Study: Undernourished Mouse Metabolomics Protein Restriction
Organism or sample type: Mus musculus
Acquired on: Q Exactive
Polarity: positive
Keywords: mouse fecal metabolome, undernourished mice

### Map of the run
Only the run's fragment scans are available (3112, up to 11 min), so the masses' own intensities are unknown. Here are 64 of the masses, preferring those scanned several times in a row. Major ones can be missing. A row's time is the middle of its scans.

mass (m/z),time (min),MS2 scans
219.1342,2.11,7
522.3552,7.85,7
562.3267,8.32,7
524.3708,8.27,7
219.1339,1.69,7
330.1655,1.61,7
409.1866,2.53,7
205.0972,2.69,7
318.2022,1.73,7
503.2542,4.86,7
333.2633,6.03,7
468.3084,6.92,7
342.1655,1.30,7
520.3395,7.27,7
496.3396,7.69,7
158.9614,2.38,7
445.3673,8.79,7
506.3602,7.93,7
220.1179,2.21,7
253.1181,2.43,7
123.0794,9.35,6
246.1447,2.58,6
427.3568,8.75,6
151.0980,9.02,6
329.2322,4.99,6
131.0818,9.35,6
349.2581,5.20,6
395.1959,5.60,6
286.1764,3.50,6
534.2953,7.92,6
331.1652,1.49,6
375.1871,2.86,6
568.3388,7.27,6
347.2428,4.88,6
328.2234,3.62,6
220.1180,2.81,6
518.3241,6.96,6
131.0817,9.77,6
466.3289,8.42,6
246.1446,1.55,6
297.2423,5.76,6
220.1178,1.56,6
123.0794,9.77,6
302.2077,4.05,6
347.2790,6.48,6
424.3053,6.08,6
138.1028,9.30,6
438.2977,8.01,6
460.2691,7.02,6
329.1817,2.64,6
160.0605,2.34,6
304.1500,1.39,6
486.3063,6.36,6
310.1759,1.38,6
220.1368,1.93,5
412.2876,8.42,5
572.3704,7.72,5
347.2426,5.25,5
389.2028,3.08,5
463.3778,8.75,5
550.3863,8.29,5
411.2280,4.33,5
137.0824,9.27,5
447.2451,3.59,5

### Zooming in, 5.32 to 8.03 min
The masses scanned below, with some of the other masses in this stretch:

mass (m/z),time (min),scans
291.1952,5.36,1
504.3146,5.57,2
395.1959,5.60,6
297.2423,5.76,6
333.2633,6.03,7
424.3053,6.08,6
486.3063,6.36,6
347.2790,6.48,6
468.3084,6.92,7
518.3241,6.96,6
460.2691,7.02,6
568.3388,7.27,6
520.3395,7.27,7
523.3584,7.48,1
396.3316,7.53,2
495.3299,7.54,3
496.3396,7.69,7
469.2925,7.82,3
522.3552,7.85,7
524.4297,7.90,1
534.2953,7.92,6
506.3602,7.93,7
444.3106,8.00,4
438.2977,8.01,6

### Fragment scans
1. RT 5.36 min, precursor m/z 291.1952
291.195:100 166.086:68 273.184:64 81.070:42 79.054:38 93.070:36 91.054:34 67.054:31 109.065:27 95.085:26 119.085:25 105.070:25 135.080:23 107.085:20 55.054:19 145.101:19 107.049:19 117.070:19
Ion formula C18H27O3+; adduct and structure open. May be an in-source fragment.
Fragment ions:
- 55.054 C4H7+
- 67.054 C5H7+
- 79.054 C6H7+
- 81.070 C6H9+
- 91.054 C7H7+
- 93.070 C7H9+
- 95.085 C7H11+
- 105.070 C8H9+
- 107.049 C7H7O+
- 107.085 C8H11+
- 109.065 C7H9O+
- 117.070 C9H9+
- 119.085 C9H11+
- 135.080 C9H11O+
- 145.101 C11H13+
- 273.184 C18H25O2+
- 291.195 C18H27O3+ (precursor)

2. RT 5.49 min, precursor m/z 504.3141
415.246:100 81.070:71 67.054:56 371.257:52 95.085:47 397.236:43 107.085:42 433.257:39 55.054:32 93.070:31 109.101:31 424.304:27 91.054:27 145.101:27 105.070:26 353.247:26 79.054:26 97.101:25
Ion formula probably C29H46NO4S+. May be an in-source fragment.
Fragment ions:
- 55.054 C4H7+
- 67.054 C5H7+
- 79.054 C6H7+
- 81.070 C6H9+
- 91.054 C7H7+
- 93.070 C7H9+
- 95.085 C7H11+
- 97.101 C7H13+
- 105.070 C8H9+
- 107.085 C8H11+
- 109.101 C8H13+
- 145.101 C11H13+
- 353.247 C24H33O2+
- 371.257 C24H35O3+
- 397.236 C25H33O4+
- 415.246 C29H35S+
- 424.304 C28H42NS+
- 433.257 C29H37OS+

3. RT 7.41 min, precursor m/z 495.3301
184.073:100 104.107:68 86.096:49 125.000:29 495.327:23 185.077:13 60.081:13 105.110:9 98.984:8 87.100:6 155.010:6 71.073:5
Small ions: 104.107 C5H14NO+, 86.096 C5H12N+, 60.081 C3H10N+. No confident formula. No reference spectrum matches.

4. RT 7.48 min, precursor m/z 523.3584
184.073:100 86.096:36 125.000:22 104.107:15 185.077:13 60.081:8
Ion formula C26H53NO7P+; adduct and structure open. What was isolated is the M+1 isotope of that ion.

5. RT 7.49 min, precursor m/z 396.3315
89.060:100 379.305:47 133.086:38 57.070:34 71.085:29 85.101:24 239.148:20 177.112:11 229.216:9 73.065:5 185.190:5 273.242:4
Tentatively 2-[2-[2-[2-(2-decoxyethoxy)ethoxy]ethoxy]ethoxy]ethanol, CCCCCCCCCCOCCOCCOCCOCCOCCO or a related isomer (C20H42O6, [M+NH4]+).
Fragment ions:
- 57.070 C4H9+
- 71.085 C5H11+
- 73.065 C4H9O+
- 85.101 C6H13+
- 89.060 C4H9O2+
- 133.086 C6H13O3+
- 177.112 C8H17O4+
- 185.190 C12H25O+
- 239.148 C10H23O6+
- 379.305 C20H43O6+

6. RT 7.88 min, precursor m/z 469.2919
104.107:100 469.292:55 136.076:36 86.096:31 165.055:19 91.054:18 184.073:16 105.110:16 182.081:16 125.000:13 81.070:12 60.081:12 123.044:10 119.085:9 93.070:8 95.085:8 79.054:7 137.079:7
Small ions: 136.076 C8H10NO+, 123.044 C7H7O2+, 119.085 C9H11+, 104.107 C5H14NO+, 95.085 C7H11+, 93.070 C7H9+, 91.054 C7H7+, 86.096 C5H12N+, 81.070 C6H9+, 79.054 C6H7+, 60.081 C3H10N+. No confident formula. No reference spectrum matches.

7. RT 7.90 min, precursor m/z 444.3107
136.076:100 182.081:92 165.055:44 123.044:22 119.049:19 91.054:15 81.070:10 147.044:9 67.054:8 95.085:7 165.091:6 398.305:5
Tentatively the lipid FA 18:2 amide of tyrosine (C27H41NO4, [M+H]+).
Fragment ions:
- 67.054 C5H7+
- 81.070 C6H9+
- 91.054 C7H7+
- 95.085 C7H11+
- 119.049 C8H7O+
- 123.044 C7H7O2+
- 136.076 C8H10NO+
- 147.044 C9H7O2+
- 165.055 C9H9O3+
- 165.091 C10H13O2+
- 182.081 C9H12NO3+
- 398.305 C26H40NO2+

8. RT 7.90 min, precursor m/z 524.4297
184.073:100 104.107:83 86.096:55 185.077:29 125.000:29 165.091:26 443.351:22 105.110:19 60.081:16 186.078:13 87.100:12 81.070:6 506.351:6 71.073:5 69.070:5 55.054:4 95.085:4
Small ions: 104.107 C5H14NO+, 86.096 C5H12N+, 81.070 C6H9+, 60.081 C3H10N+. No confident formula. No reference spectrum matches.

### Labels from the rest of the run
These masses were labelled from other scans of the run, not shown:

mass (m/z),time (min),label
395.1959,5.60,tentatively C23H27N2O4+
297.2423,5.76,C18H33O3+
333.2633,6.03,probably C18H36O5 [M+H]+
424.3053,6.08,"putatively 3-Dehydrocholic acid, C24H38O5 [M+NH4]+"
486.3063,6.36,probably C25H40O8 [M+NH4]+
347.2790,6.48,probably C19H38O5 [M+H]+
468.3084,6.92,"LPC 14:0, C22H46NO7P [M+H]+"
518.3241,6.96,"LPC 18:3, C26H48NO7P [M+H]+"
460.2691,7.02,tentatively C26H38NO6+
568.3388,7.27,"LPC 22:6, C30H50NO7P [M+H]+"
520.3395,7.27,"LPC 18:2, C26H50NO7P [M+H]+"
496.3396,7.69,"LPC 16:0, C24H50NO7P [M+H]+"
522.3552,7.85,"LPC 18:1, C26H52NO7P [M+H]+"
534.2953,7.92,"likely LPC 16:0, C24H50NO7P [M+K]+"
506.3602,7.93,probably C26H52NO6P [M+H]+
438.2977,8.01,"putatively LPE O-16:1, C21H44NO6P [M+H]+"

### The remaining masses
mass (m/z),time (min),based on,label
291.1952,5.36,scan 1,C18H27O3+
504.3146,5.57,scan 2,tentatively C29H46NO4S+
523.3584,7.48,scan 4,perhaps an isotope peak of C26H53NO7P+
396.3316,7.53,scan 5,"tentatively 2-[2-[2-[2-(2-decoxyethoxy)ethoxy]ethoxy]ethoxy]ethanol or an isomer, C20H42O6 [M+NH4]+, usually a lab contaminant"
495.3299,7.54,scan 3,unknown
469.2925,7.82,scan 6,unknown
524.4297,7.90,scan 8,unknown
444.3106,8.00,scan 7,"tentatively FA 18:2 amide of tyrosine, C27H41NO4 [M+H]+"